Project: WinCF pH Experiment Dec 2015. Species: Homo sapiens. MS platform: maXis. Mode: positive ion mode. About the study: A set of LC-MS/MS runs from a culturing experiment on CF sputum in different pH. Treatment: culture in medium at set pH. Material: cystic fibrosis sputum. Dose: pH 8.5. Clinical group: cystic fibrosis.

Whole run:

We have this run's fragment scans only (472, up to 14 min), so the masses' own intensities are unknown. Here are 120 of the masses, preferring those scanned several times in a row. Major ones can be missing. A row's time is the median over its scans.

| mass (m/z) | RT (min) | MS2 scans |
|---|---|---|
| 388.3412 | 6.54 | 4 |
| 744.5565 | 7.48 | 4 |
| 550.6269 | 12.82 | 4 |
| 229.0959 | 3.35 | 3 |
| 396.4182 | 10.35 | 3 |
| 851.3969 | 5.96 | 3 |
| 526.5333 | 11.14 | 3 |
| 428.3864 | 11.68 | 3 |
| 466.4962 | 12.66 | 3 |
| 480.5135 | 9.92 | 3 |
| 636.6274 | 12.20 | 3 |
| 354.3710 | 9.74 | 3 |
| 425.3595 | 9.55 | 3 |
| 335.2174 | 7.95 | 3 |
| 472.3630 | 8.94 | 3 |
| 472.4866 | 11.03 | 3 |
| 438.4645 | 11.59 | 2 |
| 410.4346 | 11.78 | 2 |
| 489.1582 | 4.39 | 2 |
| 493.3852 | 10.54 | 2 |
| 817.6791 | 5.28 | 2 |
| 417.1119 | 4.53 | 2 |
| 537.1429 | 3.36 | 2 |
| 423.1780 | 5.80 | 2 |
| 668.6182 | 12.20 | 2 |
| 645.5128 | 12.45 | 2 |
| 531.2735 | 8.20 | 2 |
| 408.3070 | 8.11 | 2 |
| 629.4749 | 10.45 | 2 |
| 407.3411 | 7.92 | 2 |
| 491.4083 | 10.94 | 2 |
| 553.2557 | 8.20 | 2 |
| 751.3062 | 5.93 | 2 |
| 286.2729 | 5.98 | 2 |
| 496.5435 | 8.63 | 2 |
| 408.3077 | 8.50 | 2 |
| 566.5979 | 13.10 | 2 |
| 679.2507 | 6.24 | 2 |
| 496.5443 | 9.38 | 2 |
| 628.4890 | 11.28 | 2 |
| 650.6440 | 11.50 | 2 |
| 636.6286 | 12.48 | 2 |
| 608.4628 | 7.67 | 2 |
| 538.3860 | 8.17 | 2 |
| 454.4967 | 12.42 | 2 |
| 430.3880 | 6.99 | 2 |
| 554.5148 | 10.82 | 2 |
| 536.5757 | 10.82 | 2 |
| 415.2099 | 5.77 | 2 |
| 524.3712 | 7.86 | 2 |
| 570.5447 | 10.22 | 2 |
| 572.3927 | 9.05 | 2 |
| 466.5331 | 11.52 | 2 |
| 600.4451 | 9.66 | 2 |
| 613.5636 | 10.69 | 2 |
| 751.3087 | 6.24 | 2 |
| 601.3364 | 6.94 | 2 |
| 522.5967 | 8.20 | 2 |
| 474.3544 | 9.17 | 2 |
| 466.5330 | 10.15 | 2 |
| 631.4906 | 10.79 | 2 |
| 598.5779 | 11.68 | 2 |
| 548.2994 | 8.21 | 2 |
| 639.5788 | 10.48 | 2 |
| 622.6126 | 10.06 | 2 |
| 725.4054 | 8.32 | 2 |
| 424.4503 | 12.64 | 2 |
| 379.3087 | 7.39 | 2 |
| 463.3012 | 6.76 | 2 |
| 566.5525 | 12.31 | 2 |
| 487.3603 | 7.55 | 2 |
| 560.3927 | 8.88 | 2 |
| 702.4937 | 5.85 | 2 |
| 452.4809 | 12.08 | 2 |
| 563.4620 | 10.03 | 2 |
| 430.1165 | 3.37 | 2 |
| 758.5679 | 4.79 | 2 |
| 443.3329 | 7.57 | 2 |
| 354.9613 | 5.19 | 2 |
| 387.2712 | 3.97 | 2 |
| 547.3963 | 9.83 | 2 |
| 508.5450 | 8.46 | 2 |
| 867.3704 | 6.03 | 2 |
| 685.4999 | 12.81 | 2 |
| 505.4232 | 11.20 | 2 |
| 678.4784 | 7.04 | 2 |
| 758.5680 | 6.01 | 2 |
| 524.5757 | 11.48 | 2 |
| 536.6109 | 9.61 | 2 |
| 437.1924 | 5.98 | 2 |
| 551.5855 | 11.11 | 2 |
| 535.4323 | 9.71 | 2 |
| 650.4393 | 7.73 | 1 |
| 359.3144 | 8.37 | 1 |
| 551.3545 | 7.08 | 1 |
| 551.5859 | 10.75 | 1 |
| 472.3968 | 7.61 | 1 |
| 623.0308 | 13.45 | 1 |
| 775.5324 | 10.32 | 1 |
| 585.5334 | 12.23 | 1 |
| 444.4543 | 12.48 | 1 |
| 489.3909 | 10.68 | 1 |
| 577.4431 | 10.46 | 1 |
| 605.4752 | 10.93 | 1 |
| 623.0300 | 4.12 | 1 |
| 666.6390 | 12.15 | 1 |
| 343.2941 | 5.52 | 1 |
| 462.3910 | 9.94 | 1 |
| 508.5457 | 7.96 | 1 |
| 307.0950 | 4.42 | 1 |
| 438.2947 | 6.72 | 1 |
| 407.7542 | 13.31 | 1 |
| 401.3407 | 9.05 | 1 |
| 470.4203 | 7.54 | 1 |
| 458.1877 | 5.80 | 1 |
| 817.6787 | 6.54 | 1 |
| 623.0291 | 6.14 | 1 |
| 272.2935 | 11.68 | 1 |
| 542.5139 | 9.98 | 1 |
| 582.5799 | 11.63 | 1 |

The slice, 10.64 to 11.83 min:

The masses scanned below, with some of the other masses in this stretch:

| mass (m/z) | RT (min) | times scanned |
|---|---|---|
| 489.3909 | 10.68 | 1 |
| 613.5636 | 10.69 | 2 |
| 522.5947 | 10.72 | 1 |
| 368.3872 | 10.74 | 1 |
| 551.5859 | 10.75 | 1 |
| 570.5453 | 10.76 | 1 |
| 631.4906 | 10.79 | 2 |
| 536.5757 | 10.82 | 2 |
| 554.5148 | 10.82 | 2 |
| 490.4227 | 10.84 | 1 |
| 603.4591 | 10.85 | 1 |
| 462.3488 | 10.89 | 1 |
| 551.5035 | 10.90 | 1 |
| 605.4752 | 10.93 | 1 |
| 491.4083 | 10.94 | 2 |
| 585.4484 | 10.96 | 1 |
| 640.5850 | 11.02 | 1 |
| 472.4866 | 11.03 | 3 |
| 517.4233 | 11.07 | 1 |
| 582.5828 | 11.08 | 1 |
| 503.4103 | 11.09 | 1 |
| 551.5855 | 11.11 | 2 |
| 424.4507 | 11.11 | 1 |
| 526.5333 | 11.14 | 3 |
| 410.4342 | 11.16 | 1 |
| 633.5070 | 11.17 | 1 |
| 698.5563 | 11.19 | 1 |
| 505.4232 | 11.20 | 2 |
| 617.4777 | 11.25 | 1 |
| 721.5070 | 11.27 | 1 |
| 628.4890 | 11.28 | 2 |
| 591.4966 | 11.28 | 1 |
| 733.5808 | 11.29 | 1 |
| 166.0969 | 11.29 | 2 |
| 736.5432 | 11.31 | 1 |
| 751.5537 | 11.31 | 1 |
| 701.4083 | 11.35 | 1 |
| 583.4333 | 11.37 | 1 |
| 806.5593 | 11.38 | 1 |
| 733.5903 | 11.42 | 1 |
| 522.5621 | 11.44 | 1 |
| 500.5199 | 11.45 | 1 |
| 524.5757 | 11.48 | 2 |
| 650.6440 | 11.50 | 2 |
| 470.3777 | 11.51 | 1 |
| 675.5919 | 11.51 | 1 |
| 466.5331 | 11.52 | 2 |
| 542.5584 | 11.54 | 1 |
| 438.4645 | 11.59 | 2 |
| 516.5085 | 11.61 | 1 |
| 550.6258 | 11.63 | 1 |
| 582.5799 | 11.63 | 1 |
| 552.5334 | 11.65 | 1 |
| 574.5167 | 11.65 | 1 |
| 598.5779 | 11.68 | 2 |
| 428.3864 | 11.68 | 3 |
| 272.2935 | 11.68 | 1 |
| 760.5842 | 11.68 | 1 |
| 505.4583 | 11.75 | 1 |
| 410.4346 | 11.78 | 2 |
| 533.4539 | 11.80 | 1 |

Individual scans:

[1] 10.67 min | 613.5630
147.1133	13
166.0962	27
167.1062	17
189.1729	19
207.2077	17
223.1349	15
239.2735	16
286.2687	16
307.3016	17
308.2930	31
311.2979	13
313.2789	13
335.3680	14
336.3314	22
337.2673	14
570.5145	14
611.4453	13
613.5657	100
Ion formula probably C38H74N2NaO2+. This ion alone may not settle the call.

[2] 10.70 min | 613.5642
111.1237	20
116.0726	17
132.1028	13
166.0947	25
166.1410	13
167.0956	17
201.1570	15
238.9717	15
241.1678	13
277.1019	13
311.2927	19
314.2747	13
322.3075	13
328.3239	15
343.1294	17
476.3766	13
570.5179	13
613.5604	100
Ion formula probably C38H74N2NaO2+. This ion alone may not settle the call.

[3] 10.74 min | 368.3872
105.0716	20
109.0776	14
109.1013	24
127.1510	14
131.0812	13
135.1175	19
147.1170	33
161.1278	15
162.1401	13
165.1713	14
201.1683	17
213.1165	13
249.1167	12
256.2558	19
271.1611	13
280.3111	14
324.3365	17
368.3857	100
Ion formula probably C24H50NO+. This spectrum alone may not be enough to confirm it.

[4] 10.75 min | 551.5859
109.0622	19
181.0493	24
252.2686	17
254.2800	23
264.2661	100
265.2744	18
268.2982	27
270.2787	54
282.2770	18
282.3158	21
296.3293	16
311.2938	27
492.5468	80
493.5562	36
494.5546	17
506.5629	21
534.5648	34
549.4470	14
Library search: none. Tentative formulas, best first: C36H75N2O+, score 0.29.

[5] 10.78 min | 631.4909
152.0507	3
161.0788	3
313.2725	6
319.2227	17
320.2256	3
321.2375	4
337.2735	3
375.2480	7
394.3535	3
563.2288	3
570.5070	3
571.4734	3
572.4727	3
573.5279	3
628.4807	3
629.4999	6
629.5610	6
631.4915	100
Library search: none. No formula scored well. Mass differences fit C2H4O2 to 571.4734.

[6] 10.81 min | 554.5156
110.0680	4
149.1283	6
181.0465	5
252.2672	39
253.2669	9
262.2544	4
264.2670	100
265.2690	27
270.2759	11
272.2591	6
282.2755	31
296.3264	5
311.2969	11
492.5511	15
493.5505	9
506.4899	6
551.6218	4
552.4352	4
A weak lead: Cer 34:1;O3, C34H67NO4, [M+H]+. A better scan would help confirm this. Confidence 0.63.
Assigned peaks: 506.4899 C33H64NO2+ (loss of CH4O2); 272.2591 C16H34NO2+; 264.2670 C18H34N+; 252.2672 C17H34N+

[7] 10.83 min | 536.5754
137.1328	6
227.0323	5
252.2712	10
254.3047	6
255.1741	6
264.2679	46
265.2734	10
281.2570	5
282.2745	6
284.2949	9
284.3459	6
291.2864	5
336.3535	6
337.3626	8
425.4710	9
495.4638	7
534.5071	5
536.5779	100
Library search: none. Tentative formulas, best first: C36H74NO+, score 0.33. By mass alone: 137.1328 C10H17+.

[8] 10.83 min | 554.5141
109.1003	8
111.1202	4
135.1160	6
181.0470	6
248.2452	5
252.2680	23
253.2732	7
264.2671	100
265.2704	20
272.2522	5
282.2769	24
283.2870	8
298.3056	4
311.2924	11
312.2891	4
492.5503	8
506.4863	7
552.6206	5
C34H68NO4+; most likely C34H67NO4 as [M+H]+. No structure assigned. Confidence 0.92.
Assigned peaks: 312.2891 C19H38NO2+; 311.2924 C20H39O2+; 282.2769 C18H36NO+; 264.2671 C18H34N+; 252.2680 C17H34N+; 135.1160 C10H15+; 109.1003 C8H13+

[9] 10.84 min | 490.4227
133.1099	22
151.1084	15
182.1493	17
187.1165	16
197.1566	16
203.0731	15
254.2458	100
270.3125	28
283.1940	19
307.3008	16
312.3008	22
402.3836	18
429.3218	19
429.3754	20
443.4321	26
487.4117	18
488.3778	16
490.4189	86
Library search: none. Tentative formulas, best first: C31H56NO3+, score 0.12.

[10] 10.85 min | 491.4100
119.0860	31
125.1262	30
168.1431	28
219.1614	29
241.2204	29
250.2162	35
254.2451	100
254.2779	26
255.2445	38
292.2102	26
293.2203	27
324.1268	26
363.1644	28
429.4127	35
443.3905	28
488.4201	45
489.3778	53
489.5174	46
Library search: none. No formula scored well. By mass alone: 119.0860 C9H11+.

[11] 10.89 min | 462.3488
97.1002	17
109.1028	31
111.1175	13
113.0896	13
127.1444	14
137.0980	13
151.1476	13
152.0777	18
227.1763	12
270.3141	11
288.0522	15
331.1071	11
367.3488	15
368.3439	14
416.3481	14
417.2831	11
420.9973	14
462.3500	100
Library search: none. No formula scored well. By mass alone: 151.1476 C11H19+, 111.1175 C8H15+, 97.1002 C7H13+.

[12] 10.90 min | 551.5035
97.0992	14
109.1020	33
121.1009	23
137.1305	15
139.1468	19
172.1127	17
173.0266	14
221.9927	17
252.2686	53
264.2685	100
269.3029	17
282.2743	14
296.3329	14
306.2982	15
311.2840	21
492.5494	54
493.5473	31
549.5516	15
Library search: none. No formula scored well. By mass alone: 172.1127 C12H14N+, 139.1468 C10H19+, 121.1009 C9H13+.

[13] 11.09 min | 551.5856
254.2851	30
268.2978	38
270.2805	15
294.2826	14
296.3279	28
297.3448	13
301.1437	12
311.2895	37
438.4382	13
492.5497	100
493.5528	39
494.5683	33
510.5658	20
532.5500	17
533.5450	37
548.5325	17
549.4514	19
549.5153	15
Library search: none. Tentative formulas, best first: C36H75N2O+, score 0.11.

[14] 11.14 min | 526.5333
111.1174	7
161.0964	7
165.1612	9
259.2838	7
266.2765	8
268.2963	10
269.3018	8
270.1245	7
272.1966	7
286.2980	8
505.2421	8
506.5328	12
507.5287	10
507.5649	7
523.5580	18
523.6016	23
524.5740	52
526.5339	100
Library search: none. No formula scored well. By mass alone: 111.1174 C8H15+.

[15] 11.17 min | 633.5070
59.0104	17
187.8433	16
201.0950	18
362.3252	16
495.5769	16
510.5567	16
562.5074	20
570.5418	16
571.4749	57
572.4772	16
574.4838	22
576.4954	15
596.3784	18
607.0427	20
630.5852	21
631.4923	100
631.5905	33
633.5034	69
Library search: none. No formula scored well.

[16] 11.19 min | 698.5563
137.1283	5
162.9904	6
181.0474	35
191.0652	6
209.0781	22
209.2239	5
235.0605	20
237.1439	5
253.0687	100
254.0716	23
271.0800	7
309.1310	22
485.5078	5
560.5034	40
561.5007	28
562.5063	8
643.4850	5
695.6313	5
Ion formula probably C40H76NO8+. Confidence 0.69.
Assigned peaks: 560.5034 C36H66NO3+ (loss of C4H10O5); 485.5078 C35H65+; 309.1310 C16H21O6+; 271.0800 C12H15O7+; 253.0687 C12H13O6+; 235.0605 C12H11O5+

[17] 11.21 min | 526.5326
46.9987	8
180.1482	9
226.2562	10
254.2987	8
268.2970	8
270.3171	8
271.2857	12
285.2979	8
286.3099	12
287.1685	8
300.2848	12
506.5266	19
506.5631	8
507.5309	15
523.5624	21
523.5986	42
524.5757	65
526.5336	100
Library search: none. No formula scored well. Mass differences fit HF to 506.5266.

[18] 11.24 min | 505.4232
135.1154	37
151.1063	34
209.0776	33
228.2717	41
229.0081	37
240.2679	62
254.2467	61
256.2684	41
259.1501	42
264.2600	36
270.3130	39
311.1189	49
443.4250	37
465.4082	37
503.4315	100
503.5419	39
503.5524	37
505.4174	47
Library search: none. No formula scored well. By mass alone: 151.1063 C5H15N2O3+.

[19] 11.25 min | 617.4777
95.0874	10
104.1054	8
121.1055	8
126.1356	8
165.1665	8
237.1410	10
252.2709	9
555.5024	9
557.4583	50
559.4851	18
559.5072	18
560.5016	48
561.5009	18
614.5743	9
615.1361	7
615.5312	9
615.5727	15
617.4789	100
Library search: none. No formula scored well. Mass differences fit C2H4O2 to 557.4583.

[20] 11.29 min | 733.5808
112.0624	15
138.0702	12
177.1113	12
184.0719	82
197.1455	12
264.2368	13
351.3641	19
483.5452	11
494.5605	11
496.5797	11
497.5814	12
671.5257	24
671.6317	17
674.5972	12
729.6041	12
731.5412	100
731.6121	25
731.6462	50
Ion formula probably C40H82N2O7P+.

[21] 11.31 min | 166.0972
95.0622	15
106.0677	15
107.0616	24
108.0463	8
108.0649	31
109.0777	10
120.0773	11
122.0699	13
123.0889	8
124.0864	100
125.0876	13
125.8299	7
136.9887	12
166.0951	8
Ion formula probably C8H12N3O+. A better scan would help confirm this.

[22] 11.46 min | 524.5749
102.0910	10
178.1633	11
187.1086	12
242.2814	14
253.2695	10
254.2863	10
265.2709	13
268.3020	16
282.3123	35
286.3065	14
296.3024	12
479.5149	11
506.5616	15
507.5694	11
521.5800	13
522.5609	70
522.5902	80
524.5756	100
Ion formula probably C35H74NO+. A better scan would help confirm this.

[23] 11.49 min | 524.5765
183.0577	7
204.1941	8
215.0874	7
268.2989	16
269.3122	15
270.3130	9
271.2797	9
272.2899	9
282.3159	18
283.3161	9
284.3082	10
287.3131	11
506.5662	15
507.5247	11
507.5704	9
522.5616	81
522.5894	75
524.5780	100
Ion formula probably C35H74NO+. A better scan would help confirm this.

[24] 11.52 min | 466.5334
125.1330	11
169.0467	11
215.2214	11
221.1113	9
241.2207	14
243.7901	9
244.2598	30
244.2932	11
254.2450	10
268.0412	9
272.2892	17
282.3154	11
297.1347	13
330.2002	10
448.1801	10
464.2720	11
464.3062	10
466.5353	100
Ion formula probably C32H68N+. A better scan would help confirm this. Much of the strong signal is not assigned to this ion.

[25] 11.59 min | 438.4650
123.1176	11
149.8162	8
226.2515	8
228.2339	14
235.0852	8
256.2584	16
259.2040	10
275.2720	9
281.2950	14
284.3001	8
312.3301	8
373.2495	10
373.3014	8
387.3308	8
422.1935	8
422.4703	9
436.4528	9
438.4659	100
Ion formula probably C29H60NO+. A better scan would help confirm this.

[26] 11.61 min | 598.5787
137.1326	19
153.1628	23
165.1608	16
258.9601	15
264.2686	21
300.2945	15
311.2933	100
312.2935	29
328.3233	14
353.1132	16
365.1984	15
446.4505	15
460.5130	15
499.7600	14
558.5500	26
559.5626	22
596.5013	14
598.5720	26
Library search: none. No formula scored well. By mass alone: 153.1628 C11H21+, 137.1326 C10H17+.

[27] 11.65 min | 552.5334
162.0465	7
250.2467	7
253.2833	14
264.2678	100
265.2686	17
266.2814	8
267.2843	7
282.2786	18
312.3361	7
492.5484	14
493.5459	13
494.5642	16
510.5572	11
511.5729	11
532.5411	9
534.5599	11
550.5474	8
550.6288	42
The fragments point to ceramide: Cer 18:1;O2/17:0, C35H69NO3, [M+H]+.
Assigned peaks: 282.2786 C18H36NO+; 266.2814 C18H36N+; 264.2678 C18H34N+

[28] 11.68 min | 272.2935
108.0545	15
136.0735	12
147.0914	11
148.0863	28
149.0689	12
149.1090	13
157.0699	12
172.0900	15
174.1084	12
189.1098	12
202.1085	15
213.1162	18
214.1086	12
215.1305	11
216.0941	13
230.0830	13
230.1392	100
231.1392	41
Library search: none. No formula scored well.

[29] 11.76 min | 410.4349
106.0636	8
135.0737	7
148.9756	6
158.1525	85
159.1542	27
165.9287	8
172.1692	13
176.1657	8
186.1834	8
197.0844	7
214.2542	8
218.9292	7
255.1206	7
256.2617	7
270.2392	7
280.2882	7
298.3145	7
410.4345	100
Ion formula probably C27H56NO+. A better scan would help confirm this. Confidence 0.85.
Assigned peaks: 410.4345 C27H56NO+ (precursor); 256.2617 C16H34NO+ (loss of C11H22); 186.1834 C11H24NO+; 172.1692 C10H22NO+; 158.1525 C9H20NO+

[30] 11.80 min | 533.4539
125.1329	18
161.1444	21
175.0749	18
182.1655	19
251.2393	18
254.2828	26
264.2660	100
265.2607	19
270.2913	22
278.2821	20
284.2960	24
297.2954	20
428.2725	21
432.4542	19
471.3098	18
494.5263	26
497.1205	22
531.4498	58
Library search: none. No formula scored well. By mass alone: 125.1329 C9H17+.

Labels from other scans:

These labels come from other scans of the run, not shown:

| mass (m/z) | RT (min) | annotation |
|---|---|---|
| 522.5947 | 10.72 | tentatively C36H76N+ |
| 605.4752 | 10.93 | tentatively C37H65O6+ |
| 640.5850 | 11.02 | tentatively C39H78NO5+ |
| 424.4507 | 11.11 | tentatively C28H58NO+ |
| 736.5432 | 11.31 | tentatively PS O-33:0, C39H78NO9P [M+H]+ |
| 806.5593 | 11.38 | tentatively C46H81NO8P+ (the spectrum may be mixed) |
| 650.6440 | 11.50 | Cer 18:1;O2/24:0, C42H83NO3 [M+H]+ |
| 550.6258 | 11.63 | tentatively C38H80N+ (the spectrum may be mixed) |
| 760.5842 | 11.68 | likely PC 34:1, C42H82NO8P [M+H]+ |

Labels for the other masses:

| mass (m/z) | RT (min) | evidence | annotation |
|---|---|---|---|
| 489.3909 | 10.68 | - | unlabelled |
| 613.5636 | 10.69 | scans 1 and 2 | tentatively C38H74N2NaO2+ |
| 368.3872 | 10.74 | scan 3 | tentatively C24H50NO+ |
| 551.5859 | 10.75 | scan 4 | unlabelled |
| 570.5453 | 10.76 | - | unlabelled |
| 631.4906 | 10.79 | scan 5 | unlabelled |
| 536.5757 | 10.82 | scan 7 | unlabelled |
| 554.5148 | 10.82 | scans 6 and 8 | tentatively Cer 34:1;O3, C34H67NO4 [M+H]+ |
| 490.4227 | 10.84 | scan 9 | unlabelled |
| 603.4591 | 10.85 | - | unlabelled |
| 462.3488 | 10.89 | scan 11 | unlabelled |
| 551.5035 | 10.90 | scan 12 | unlabelled |
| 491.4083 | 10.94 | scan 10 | unlabelled |
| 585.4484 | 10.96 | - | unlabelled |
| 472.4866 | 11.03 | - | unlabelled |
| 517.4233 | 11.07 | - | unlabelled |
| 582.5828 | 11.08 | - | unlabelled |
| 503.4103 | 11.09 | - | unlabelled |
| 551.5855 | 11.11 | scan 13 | unlabelled |
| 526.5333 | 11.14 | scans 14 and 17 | unlabelled |
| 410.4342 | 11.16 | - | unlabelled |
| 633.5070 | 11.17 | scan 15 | unlabelled |
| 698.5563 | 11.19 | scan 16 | tentatively C40H76NO8+ |
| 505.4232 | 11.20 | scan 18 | unlabelled |
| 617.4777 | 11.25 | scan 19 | unlabelled |
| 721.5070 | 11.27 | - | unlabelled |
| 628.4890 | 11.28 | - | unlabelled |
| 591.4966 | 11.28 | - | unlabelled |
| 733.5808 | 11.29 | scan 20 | tentatively C40H82N2O7P+ |
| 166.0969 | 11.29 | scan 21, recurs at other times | tentatively C8H12N3O+ (perhaps background, or a peak's tail) |
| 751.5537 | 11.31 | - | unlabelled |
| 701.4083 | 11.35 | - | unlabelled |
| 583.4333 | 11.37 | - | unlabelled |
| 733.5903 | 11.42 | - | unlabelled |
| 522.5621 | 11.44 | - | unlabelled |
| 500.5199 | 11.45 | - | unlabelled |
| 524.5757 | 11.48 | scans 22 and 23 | tentatively C35H74NO+ |
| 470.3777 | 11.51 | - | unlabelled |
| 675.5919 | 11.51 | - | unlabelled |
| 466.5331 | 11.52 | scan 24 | tentatively C32H68N+ (the spectrum may be mixed) |
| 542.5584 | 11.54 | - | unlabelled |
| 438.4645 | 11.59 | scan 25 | tentatively C29H60NO+ |
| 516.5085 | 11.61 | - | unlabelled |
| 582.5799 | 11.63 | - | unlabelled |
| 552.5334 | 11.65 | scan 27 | Cer 18:1;O2/17:0, C35H69NO3 [M+H]+ |
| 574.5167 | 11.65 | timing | probably [M+Na]+ of the molecule that gives 552.5334 (Cer 18:1;O2/17:0) |
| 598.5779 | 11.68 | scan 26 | unlabelled |
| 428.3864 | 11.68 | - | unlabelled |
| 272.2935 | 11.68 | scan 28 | unlabelled |
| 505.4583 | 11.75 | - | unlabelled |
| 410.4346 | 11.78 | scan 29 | tentatively C27H56NO+ |
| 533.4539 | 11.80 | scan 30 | unlabelled |

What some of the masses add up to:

- At 11.65 min, 2 masses probably come from one molecule, Cer 18:1;O2/17:0 (C35H69NO3): 552.5334 [M+H]+ and 574.5167 [M+Na]+.